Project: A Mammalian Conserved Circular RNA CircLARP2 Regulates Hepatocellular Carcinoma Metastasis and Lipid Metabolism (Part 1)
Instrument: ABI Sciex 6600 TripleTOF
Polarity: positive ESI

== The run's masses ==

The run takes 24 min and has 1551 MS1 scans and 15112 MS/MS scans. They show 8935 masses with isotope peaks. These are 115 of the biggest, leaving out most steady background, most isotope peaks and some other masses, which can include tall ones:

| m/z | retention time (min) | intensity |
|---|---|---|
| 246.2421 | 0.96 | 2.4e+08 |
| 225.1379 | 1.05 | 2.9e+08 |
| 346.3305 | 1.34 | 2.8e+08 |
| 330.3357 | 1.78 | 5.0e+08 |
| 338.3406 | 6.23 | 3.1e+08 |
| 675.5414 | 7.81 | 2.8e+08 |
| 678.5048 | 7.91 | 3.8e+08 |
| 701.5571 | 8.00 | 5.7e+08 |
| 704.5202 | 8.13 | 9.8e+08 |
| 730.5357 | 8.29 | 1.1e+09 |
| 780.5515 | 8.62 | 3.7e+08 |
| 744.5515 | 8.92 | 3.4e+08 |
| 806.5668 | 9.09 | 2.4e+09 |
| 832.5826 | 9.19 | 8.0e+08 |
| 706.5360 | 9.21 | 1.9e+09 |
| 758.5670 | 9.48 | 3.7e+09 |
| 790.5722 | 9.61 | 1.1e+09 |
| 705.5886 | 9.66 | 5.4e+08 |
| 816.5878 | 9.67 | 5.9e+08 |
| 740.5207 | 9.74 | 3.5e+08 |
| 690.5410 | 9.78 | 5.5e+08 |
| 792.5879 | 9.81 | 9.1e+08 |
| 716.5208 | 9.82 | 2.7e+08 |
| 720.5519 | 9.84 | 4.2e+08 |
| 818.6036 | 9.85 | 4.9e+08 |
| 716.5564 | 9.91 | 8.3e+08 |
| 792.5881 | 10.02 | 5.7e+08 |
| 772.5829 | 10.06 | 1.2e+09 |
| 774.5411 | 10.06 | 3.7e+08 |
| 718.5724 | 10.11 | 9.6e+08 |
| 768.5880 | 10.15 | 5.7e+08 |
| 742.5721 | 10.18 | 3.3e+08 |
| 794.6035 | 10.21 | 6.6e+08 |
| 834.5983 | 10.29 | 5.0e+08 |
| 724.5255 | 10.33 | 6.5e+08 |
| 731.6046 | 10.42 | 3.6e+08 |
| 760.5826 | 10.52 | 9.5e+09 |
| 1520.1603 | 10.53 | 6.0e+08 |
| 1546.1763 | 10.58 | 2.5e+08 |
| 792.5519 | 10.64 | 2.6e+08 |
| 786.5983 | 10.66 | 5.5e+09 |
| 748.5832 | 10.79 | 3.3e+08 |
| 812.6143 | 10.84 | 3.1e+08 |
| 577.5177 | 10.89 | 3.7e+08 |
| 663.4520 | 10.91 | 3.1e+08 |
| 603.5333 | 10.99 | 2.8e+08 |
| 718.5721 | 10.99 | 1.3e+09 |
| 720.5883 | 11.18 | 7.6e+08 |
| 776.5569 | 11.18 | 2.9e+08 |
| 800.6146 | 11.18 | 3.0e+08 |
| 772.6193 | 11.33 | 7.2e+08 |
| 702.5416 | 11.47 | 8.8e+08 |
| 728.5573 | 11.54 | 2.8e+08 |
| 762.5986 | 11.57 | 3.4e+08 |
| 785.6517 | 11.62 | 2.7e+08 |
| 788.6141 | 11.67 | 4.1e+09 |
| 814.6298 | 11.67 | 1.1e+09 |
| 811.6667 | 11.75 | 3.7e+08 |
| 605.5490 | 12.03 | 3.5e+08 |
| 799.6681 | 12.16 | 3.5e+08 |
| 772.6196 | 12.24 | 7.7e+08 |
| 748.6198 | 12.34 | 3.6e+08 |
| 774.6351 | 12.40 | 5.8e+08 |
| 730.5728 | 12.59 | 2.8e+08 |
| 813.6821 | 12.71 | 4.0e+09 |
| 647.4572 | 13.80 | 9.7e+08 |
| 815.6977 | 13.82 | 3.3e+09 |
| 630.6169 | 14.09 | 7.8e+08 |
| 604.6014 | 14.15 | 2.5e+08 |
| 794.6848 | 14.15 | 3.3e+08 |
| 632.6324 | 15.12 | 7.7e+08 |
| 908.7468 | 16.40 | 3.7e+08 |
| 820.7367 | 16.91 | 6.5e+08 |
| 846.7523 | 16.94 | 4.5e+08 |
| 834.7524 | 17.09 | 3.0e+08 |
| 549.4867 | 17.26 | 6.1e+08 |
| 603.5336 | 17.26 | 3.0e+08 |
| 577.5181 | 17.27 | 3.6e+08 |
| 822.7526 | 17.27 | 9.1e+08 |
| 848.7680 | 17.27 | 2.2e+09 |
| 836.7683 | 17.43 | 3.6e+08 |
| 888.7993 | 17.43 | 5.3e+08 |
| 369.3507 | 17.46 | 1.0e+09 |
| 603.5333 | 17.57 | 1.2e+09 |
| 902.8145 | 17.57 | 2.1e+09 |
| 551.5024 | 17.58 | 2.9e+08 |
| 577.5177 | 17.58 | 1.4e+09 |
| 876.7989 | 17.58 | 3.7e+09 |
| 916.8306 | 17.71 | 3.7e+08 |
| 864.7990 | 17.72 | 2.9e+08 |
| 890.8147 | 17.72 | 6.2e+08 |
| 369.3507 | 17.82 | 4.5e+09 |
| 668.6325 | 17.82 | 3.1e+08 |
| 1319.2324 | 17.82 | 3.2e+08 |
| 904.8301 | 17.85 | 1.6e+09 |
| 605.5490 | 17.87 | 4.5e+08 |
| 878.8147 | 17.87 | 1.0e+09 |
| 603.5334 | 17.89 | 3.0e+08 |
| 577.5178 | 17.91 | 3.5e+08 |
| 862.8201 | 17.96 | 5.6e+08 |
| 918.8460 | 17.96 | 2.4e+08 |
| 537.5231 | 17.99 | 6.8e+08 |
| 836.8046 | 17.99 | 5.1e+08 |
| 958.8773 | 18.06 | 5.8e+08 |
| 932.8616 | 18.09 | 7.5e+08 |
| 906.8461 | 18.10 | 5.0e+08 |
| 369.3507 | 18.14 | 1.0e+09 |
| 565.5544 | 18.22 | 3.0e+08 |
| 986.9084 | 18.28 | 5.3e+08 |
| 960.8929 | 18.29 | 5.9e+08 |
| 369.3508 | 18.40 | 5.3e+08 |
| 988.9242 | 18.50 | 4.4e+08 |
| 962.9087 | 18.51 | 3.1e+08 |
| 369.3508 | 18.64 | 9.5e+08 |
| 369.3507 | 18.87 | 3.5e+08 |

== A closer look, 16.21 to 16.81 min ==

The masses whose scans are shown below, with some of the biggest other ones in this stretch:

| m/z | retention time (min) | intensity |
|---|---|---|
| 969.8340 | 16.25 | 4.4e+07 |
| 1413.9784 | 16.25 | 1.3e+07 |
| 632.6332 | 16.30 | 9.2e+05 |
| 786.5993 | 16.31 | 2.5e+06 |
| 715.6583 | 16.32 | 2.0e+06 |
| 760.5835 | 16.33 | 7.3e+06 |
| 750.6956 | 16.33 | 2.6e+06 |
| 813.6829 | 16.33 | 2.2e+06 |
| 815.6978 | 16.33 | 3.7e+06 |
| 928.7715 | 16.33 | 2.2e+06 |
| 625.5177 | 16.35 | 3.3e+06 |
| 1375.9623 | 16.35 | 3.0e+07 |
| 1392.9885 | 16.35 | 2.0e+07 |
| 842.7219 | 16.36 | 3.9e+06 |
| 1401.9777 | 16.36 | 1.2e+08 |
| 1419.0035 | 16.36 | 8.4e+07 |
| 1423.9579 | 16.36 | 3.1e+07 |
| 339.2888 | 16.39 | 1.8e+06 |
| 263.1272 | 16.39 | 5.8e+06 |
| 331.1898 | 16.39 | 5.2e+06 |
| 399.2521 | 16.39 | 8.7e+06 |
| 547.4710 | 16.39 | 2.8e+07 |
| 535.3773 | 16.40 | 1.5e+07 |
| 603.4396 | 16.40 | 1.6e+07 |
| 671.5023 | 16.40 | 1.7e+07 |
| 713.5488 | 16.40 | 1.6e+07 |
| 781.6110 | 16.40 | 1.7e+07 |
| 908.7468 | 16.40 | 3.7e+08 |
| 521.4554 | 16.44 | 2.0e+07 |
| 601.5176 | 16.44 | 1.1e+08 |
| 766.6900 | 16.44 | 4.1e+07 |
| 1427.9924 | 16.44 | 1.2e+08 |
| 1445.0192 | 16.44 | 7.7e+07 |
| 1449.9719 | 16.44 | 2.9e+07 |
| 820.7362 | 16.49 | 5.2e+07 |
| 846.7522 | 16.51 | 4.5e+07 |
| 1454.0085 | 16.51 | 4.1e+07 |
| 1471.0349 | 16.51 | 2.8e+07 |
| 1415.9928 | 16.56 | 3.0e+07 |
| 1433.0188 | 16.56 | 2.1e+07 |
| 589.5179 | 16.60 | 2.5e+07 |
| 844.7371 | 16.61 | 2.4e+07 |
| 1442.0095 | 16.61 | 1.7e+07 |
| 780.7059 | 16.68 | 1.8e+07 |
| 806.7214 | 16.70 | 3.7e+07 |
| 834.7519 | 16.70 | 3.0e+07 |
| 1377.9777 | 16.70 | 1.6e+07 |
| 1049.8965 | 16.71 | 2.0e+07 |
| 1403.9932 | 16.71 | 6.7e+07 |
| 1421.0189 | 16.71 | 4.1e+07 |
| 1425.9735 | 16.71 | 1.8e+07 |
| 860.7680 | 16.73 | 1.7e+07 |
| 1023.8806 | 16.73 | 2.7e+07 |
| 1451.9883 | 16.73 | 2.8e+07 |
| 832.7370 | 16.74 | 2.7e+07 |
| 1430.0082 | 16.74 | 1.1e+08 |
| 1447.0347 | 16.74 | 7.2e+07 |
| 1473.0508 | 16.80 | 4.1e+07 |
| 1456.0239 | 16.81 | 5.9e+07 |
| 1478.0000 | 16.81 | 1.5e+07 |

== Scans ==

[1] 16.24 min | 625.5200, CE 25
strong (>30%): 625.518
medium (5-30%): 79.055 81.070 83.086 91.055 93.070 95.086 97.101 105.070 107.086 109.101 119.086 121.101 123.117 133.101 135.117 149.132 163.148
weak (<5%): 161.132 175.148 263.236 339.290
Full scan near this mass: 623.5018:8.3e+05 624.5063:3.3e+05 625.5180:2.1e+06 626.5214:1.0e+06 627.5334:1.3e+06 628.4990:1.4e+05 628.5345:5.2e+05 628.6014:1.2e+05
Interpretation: Composition C41H69O4+; not identified further. Likely class: Glycerolipids.
Annotated peaks:
79.055 C6H7+
81.070 C6H9+
83.086 C6H11+
91.055 C7H7+
93.070 C7H9+
95.086 C7H11+
97.101 C7H13+
105.070 C8H9+
107.086 C8H11+
109.101 C8H13+
119.086 C9H11+
121.101 C9H13+
123.117 C9H15+
133.101 C10H13+
135.117 C10H15+
149.132 C11H17+
161.132 C12H17+
163.148 C12H19+
175.148 C13H19+
263.236 C18H31O+
339.290 C21H39O3+
625.518 precursor

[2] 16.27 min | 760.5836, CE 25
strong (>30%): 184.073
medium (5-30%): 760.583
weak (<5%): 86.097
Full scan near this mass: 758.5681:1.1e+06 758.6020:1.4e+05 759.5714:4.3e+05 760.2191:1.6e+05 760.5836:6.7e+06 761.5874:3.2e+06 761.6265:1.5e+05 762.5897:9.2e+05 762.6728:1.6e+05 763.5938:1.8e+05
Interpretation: Likely formula C42H82NO8P ([M+H]+, ion C42H83NO8P+). Likely class: Glycerophospholipids.
Annotated peaks:
184.073 C5H15NO4P+
760.583 precursor

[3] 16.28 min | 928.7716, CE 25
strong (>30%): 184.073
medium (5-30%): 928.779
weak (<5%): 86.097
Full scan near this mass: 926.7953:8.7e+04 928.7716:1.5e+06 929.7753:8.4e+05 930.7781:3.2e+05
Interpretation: Lipid PC 46:1 (C54H106NO8P, [M+H]+); chains and positions are not fixed.
Annotated peaks:
184.073 C5H15NO4P+
928.779 precursor

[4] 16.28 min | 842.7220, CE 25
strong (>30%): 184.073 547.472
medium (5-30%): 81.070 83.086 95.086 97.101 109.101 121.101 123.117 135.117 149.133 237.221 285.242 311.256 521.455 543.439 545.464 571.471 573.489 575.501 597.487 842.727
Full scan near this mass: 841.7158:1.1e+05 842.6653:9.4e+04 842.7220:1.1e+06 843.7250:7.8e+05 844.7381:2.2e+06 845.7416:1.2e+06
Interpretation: [M+NH4]+ of TG 50:5, C53H92O6 (rule-based lipid annotation).
Annotated peaks:
81.070 C6H9+
83.086 C6H11+
95.086 C7H11+
97.101 C7H13+
109.101 C8H13+
121.101 C9H13+
123.117 C9H15+
135.117 C10H15+
149.133 C11H17+
237.221 C16H29O+
285.242 C17H33O3+
521.455 C33H61O4+
547.472 C35H63O4+
571.471 C37H63O4+
573.489 C37H65O4+
597.487 C39H65O4+
842.727 precursor

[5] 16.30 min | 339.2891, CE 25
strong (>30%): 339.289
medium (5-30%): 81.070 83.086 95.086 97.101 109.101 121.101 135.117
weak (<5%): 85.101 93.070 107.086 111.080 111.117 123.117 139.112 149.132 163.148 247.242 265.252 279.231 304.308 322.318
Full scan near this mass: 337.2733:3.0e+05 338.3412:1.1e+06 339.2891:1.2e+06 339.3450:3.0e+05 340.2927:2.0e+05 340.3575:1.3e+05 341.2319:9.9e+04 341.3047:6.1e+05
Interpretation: Composition C21H39O3+; not identified further. Likely class: Glycerolipids. Possibly formed in the source.
Annotated peaks:
81.070 C6H9+
83.086 C6H11+
85.101 C6H13+
93.070 C7H9+
95.086 C7H11+
97.101 C7H13+
107.086 C8H11+
109.101 C8H13+
111.080 C7H11O+
111.117 C8H15+
121.101 C9H13+
123.117 C9H15+
135.117 C10H15+
139.112 C9H15O+
149.132 C11H17+
163.148 C12H19+
247.242 C18H31+ (C3H8O3 lost)
265.252 C18H33O+ (C3H6O2 lost)
339.289 precursor

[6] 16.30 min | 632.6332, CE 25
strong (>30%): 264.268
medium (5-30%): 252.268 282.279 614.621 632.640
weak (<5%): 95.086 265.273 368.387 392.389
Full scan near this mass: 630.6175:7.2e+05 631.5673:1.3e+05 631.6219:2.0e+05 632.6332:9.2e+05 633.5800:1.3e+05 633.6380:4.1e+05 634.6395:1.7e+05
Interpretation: The fragments point to ceramide: Cer 18:1;O2/24:0, C42H83NO3, [M+H-H2O]+. Double-bond positions are not determined.
Annotated peaks:
252.268 C17H34N+
264.268 C18H34N+
282.279 C18H36NO+
632.640 precursor

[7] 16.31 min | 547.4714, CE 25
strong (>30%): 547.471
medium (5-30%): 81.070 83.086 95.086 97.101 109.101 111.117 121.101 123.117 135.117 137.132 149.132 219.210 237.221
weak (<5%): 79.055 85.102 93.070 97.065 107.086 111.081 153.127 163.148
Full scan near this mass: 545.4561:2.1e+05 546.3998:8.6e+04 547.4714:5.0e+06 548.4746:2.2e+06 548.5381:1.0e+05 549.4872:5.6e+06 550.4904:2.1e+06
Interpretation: Composition C35H63O4+; not identified further. Likely class: Glycerolipids.
Annotated peaks:
79.055 C6H7+
81.070 C6H9+
83.086 C6H11+
85.102 C6H13+
93.070 C7H9+
95.086 C7H11+
97.065 C6H9O+
97.101 C7H13+
107.086 C8H11+
109.101 C8H13+
111.081 C7H11O+
111.117 C8H15+
121.101 C9H13+
123.117 C9H15+
135.117 C10H15+
137.132 C10H17+
149.132 C11H17+
153.127 C10H17O+
163.148 C12H19+
219.210 C16H27+
237.221 C16H29O+
547.471 precursor

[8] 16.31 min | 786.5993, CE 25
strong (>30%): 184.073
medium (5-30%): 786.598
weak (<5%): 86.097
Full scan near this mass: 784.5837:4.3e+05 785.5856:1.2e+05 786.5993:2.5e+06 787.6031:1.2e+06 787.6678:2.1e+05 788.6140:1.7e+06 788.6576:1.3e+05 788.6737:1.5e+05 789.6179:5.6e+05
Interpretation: Composition C44H85NO8P+; not identified further. Likely class: Glycerophospholipids.
Annotated peaks:
184.073 C5H15NO4P+
786.598 precursor

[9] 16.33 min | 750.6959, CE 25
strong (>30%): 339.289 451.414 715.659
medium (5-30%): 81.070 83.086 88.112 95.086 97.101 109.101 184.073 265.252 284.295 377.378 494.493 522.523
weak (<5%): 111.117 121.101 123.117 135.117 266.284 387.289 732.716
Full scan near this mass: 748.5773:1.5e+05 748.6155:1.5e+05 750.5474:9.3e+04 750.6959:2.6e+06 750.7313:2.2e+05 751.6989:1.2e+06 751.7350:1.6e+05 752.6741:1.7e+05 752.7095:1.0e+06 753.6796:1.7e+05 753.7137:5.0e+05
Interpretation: Composition C47H92NO5+; not identified further. Likely class: Glycerolipids.
Annotated peaks:
81.070 C6H9+
83.086 C6H11+
95.086 C7H11+
97.101 C7H13+
109.101 C8H13+
265.252 C18H33O+
284.295 C18H38NO+
339.289 C21H39O3+
377.378 C26H49O+
387.289 C25H39O3+
451.414 C29H55O3+
494.493 C32H64NO2+
522.523 C34H68NO2+
715.659 C47H87O4+ (H2O + NH3 lost)

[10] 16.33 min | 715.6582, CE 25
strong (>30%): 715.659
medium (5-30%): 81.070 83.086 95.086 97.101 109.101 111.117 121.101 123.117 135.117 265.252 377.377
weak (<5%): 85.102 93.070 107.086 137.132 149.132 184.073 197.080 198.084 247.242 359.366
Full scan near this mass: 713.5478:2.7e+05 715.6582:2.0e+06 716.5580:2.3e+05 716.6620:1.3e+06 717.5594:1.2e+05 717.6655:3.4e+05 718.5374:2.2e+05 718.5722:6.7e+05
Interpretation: Appears at about the same time as scan 9, whose fragments include this mass, so it may be a piece formed before the scan. Without that clue: Likely formula C47H88O5 ([M+H-H2O]+, ion C47H87O4+). Likely class: Glycerolipids.
Annotated peaks:
81.070 C6H9+
83.086 C6H11+
85.102 C6H13+
93.070 C7H9+
95.086 C7H11+
97.101 C7H13+
107.086 C8H11+
109.101 C8H13+
111.117 C8H15+
121.101 C9H13+
123.117 C9H15+
135.117 C10H15+
137.132 C10H17+
149.132 C11H17+
197.080 C10H13O4+
247.242 C18H31+
377.377 C26H49O+
715.659 precursor

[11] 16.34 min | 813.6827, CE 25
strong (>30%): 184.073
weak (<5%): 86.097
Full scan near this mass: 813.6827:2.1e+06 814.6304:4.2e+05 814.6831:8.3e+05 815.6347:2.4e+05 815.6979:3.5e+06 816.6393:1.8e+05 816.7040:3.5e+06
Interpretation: Lipid: SM 42:2;O2 (C47H93N2O6P, [M+H]+). Only the total of carbons and double bonds is known.
Annotated peaks:
184.073 C5H15NO4P+

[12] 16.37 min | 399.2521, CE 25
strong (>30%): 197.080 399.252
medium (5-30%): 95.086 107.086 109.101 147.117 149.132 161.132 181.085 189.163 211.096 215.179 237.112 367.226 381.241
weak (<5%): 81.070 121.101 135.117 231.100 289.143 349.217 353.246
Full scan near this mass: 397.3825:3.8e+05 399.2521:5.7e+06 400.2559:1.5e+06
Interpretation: Composition C25H35O4+; not identified further.
Annotated peaks:
81.070 C6H9+
95.086 C7H11+
107.086 C8H11+
109.101 C8H13+
121.101 C9H13+
135.117 C10H15+
147.117 C11H15+
149.132 C11H17+
161.132 C12H17+
181.085 C10H13O3+
189.163 C14H21+
197.080 C10H13O4+
211.096 C11H15O4+
215.179 C16H23+
237.112 C13H17O4+
367.226 C24H31O3+ (CH4O lost)
399.252 precursor

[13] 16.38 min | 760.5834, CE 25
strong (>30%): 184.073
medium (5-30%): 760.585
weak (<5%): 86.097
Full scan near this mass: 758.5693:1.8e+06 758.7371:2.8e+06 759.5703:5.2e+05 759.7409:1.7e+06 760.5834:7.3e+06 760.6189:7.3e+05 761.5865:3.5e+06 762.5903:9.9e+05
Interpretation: Lipid: PC 34:1 (C42H82NO8P, [M+H]+).
Annotated peaks:
184.073 C5H15NO4P+
760.585 precursor

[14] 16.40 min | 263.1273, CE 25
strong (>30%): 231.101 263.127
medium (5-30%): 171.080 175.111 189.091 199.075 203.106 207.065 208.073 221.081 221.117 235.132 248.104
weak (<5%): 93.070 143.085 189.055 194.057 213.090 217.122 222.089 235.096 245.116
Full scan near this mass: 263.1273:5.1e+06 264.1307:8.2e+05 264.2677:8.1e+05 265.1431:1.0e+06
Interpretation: Composition C15H19O4+; not identified further. Likely class: Prenol lipids.
Annotated peaks:
93.070 C7H9+
143.085 C11H11+
171.080 C12H11O+ (C3H8O3 lost)
175.111 C12H15O+ (C3H4O3 lost)
189.055 C11H9O3+ (C4H10O lost)
189.091 C12H13O2+ (C3H6O2 lost)
199.075 C13H11O2+
203.106 C13H15O2+ (C2H4O2 lost)
207.065 C11H11O4+ (C4H8 lost)
208.073 C11H12O4+•
213.090 C14H13O2+
217.122 C14H17O2+ (CH2O2 lost)
221.081 C12H13O4+ (C3H6 lost)
221.117 C13H17O3+ (C2H2O lost)
231.101 C14H15O3+ (CH4O lost)
235.096 C13H15O4+ (C2H4 lost)
235.132 C14H19O3+ (CO lost)
263.127 precursor

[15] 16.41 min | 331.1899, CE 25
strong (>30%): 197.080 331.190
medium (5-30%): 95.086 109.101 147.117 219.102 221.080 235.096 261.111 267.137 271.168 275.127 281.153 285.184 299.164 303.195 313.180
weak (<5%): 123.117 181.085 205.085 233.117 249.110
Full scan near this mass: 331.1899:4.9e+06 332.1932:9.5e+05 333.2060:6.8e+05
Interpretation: Composition C20H27O4+; not identified further.
Annotated peaks:
95.086 C7H11+
109.101 C8H13+
123.117 C9H15+
147.117 C11H15+
181.085 C10H13O3+
197.080 C10H13O4+
219.102 C13H15O3+
221.080 C12H13O4+
233.117 C14H17O3+ (C6H10O lost)
235.096 C13H15O4+ (C7H12 lost)
285.184 C19H25O2+ (CH2O2 lost)
299.164 C19H23O3+ (CH4O lost)
303.195 C19H27O3+ (CO lost)
313.180 C20H25O3+ (H2O lost)
331.190 precursor

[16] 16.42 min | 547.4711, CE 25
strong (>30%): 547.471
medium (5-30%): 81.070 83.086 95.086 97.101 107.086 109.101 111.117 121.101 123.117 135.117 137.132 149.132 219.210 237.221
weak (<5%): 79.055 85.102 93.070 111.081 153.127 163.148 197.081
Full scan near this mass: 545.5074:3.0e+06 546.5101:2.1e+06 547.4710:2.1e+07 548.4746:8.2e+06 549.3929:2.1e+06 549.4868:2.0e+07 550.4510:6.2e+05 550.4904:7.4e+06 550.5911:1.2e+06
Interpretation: Composition C35H63O4+; not identified further. Likely class: Glycerolipids.
Annotated peaks:
79.055 C6H7+
81.070 C6H9+
83.086 C6H11+
85.102 C6H13+
93.070 C7H9+
95.086 C7H11+
97.101 C7H13+
107.086 C8H11+
109.101 C8H13+
111.081 C7H11O+
111.117 C8H15+
121.101 C9H13+
123.117 C9H15+
135.117 C10H15+
137.132 C10H17+
149.132 C11H17+
153.127 C10H17O+
163.148 C12H19+
197.081 C10H13O4+
219.210 C16H27+
237.221 C16H29O+
547.471 precursor

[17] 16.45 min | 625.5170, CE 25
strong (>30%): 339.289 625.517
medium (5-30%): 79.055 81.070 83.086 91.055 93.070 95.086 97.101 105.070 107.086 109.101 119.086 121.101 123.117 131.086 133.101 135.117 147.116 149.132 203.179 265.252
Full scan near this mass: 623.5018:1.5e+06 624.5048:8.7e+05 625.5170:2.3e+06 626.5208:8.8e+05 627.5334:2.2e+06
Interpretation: Likely formula C41H70O5 ([M+H-H2O]+, ion C41H69O4+). Likely class: Glycerolipids.
Annotated peaks:
79.055 C6H7+
81.070 C6H9+
83.086 C6H11+
91.055 C7H7+
93.070 C7H9+
95.086 C7H11+
97.101 C7H13+
105.070 C8H9+
107.086 C8H11+
109.101 C8H13+
119.086 C9H11+
121.101 C9H13+
123.117 C9H15+
131.086 C10H11+
133.101 C10H13+
135.117 C10H15+
147.116 C11H15+
149.132 C11H17+
203.179 C15H23+
265.252 C18H33O+
339.289 C21H39O3+
625.517 precursor

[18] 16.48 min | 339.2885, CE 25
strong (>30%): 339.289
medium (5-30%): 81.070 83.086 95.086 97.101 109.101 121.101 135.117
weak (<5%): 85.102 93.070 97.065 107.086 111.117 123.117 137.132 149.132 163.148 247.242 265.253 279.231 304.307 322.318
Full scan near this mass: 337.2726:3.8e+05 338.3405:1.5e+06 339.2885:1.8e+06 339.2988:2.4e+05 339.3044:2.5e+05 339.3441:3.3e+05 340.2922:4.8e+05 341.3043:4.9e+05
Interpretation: Composition C21H39O3+; not identified further. Likely class: Glycerolipids.
Annotated peaks:
81.070 C6H9+
83.086 C6H11+
85.102 C6H13+
93.070 C7H9+
95.086 C7H11+
97.065 C6H9O+
97.101 C7H13+
107.086 C8H11+
109.101 C8H13+
111.117 C8H15+
121.101 C9H13+
123.117 C9H15+
135.117 C10H15+
137.132 C10H17+
149.132 C11H17+
163.148 C12H19+
247.242 C18H31+ (C3H8O3 lost)
265.253 C18H33O+ (C3H6O2 lost)
339.289 precursor

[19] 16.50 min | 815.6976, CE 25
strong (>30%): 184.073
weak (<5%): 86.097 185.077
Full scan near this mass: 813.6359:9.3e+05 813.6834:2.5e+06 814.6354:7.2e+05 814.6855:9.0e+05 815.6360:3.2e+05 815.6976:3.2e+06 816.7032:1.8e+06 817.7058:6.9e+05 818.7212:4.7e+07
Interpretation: Likely formula C47H95N2O6P ([M+H]+, ion C47H96N2O6P+). Likely class: Sphingolipids.
Annotated peaks:
184.073 C5H15NO4P+

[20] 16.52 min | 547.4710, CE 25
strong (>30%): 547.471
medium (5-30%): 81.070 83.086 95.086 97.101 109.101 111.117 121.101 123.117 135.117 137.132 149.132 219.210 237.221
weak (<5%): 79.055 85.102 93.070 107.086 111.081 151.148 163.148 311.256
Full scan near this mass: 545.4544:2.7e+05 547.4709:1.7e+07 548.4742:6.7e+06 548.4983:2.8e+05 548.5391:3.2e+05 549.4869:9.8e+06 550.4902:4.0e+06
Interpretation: Composition C35H63O4+; not identified further. Likely class: Glycerolipids.
Annotated peaks:
79.055 C6H7+
81.070 C6H9+
83.086 C6H11+
85.102 C6H13+
93.070 C7H9+
95.086 C7H11+
97.101 C7H13+
107.086 C8H11+
109.101 C8H13+
111.081 C7H11O+
111.117 C8H15+
121.101 C9H13+
123.117 C9H15+
135.117 C10H15+
137.132 C10H17+
149.132 C11H17+
151.148 C11H19+
163.148 C12H19+
219.210 C16H27+
237.221 C16H29O+
547.471 precursor

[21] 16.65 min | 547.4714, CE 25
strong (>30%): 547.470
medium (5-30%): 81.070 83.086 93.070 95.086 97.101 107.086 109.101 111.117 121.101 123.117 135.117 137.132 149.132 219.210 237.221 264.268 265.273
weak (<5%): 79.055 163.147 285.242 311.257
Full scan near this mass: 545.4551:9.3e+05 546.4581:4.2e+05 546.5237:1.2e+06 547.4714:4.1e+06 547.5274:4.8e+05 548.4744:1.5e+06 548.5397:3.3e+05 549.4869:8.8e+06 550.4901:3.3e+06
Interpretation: Composition C35H63O4+; not identified further. Likely class: Glycerolipids.
Annotated peaks:
79.055 C6H7+
81.070 C6H9+
83.086 C6H11+
93.070 C7H9+
95.086 C7H11+
97.101 C7H13+
107.086 C8H11+
109.101 C8H13+
111.117 C8H15+
121.101 C9H13+
123.117 C9H15+
135.117 C10H15+
137.132 C10H17+
149.132 C11H17+
163.147 C12H19+
219.210 C16H27+
237.221 C16H29O+
285.242 C17H33O3+
311.257 C19H35O3+
547.470 precursor

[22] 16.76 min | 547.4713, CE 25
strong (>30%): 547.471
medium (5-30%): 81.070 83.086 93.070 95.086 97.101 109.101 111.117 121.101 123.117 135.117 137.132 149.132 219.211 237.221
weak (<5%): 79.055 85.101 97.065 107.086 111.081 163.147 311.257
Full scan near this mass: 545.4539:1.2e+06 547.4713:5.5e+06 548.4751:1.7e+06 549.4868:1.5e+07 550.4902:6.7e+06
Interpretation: Composition C35H63O4+; not identified further. Likely class: Glycerolipids.
Annotated peaks:
79.055 C6H7+
81.070 C6H9+
83.086 C6H11+
85.101 C6H13+
93.070 C7H9+
95.086 C7H11+
97.065 C6H9O+
97.101 C7H13+
107.086 C8H11+
109.101 C8H13+
111.081 C7H11O+
111.117 C8H15+
121.101 C9H13+
123.117 C9H15+
135.117 C10H15+
137.132 C10H17+
149.132 C11H17+
163.147 C12H19+
219.211 C16H27+
237.221 C16H29O+
311.257 C19H35O3+
547.471 precursor

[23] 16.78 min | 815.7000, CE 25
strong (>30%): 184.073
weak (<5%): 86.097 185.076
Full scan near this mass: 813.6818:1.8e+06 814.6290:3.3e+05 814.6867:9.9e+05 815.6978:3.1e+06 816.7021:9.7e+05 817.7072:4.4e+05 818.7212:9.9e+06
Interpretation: Lipid SM 42:1;O2 (C47H95N2O6P, [M+H]+); chains and positions are not fixed.
Annotated peaks:
184.073 C5H15NO4P+

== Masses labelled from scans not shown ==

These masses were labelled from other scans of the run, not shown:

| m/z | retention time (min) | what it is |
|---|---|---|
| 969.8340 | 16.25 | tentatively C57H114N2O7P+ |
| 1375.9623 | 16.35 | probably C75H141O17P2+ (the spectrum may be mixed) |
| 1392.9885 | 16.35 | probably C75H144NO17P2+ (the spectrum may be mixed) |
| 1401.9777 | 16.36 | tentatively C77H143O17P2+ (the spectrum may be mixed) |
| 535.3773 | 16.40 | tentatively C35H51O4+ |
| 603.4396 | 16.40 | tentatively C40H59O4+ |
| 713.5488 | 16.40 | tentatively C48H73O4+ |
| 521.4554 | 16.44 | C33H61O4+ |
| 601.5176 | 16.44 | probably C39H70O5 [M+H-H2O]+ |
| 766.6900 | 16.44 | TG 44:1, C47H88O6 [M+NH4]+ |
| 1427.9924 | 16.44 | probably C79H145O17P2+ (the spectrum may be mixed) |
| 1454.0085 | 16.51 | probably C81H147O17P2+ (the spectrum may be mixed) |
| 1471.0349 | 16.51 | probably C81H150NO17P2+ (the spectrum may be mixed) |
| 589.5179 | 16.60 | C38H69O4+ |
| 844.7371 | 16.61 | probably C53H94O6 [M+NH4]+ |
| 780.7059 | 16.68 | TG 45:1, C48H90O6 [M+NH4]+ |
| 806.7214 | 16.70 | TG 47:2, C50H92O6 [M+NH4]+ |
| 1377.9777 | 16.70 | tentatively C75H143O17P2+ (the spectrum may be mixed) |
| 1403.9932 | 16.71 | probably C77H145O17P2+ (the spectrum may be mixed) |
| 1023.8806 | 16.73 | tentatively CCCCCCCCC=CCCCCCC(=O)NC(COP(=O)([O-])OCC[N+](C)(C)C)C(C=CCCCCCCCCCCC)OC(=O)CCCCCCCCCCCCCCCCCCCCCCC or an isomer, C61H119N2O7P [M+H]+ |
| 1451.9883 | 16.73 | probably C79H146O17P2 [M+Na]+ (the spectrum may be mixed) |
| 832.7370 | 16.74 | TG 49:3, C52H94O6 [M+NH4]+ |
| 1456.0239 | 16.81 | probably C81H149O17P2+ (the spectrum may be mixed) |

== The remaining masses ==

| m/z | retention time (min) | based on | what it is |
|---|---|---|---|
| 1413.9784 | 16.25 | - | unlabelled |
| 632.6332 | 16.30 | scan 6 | Cer 18:1;O2/24:0, C42H83NO3 [M+H-H2O]+ |
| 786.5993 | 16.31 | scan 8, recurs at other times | C44H85NO8P+ (perhaps background, or a peak's tail) |
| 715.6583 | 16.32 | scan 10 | probably C47H88O5 [M+H-H2O]+ |
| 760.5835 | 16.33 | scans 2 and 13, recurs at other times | PC 34:1, C42H82NO8P [M+H]+ (perhaps background, or a peak's tail) |
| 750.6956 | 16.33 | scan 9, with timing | probably [M+NH4]+ of the molecule that gives 715.6583 (C47H88O5) |
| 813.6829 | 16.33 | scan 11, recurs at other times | SM 42:2;O2, C47H93N2O6P [M+H]+ (perhaps background, or a peak's tail) |
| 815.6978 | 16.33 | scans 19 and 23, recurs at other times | SM 42:1;O2, C47H95N2O6P [M+H]+ (perhaps background, or a peak's tail) |
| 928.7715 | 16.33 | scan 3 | PC 46:1, C54H106NO8P [M+H]+ |
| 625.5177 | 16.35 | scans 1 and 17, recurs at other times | probably C41H70O5 [M+H-H2O]+ (perhaps background, or a peak's tail) |
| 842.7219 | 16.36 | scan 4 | TG 50:5, C53H92O6 [M+NH4]+ |
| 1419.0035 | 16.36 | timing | probably [M+NH4]+ of the molecule that gives 1401.9777 (tentatively C77H142O17P2) |
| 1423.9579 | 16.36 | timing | probably [M+Na]+ of the molecule that gives 1401.9777 (tentatively C77H142O17P2) |
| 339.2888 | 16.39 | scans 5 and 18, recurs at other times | C21H39O3+ (perhaps background, or a peak's tail) |
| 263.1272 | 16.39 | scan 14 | C15H19O4+ |
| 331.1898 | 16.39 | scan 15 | C20H27O4+ |
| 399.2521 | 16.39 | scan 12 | C25H35O4+ |
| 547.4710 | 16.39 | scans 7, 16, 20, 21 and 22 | C35H63O4+ |
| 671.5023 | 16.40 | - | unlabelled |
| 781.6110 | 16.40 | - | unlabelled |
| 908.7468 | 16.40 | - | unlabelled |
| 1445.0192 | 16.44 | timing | probably [M+NH4]+ of the molecule that gives 1427.9924 (C79H144O17P2) |
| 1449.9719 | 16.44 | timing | probably [M+Na]+ of the molecule that gives 1427.9924 (C79H144O17P2) |
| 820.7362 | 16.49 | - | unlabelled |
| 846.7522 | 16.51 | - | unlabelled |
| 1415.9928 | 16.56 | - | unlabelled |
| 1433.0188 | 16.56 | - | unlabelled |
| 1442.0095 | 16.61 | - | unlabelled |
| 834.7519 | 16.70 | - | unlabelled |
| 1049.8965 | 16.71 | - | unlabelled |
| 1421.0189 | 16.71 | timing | probably [M+NH4]+ of the molecule that gives 1403.9932 (C77H144O17P2) |
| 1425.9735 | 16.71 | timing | probably [M+Na]+ of the molecule that gives 1403.9932 (C77H144O17P2) |
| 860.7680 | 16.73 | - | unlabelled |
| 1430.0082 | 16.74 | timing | probably [M+H]+ of the molecule that gives 1451.9883 (C79H146O17P2) |
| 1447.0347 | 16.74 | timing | probably [M+NH4]+ of the molecule that gives 1451.9883 (C79H146O17P2) |
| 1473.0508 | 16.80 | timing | probably [M+NH4]+ of the molecule that gives 1456.0239 (C81H148O17P2) |
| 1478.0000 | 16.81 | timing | probably [M+Na]+ of the molecule that gives 1456.0239 (C81H148O17P2) |

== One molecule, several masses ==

- At 16.32 min, 2 masses probably come from one molecule, C47H88O5: 715.6583 [M+H-H2O]+ and 750.6956 [M+NH4]+.
- At 16.36 min, 3 masses probably come from one molecule, C77H142O17P2: 1401.9777 [M+H]+, 1423.9579 [M+Na]+ and 1419.0035 [M+NH4]+.
- At 16.44 min, 3 masses probably come from one molecule, C79H144O17P2: 1427.9924 [M+H]+, 1449.9719 [M+Na]+ and 1445.0192 [M+NH4]+.
- At 16.71 min, 3 masses probably come from one molecule, C77H144O17P2: 1403.9932 [M+H]+, 1425.9735 [M+Na]+ and 1421.0189 [M+NH4]+.
- At 16.73 min, 3 masses probably come from one molecule, C79H146O17P2: 1451.9883 [M+Na]+, 1430.0082 [M+H]+ and 1447.0347 [M+NH4]+.
- At 16.81 min, 3 masses probably come from one molecule, C81H148O17P2: 1456.0239 [M+H]+, 1478.0000 [M+Na]+ and 1473.0508 [M+NH4]+.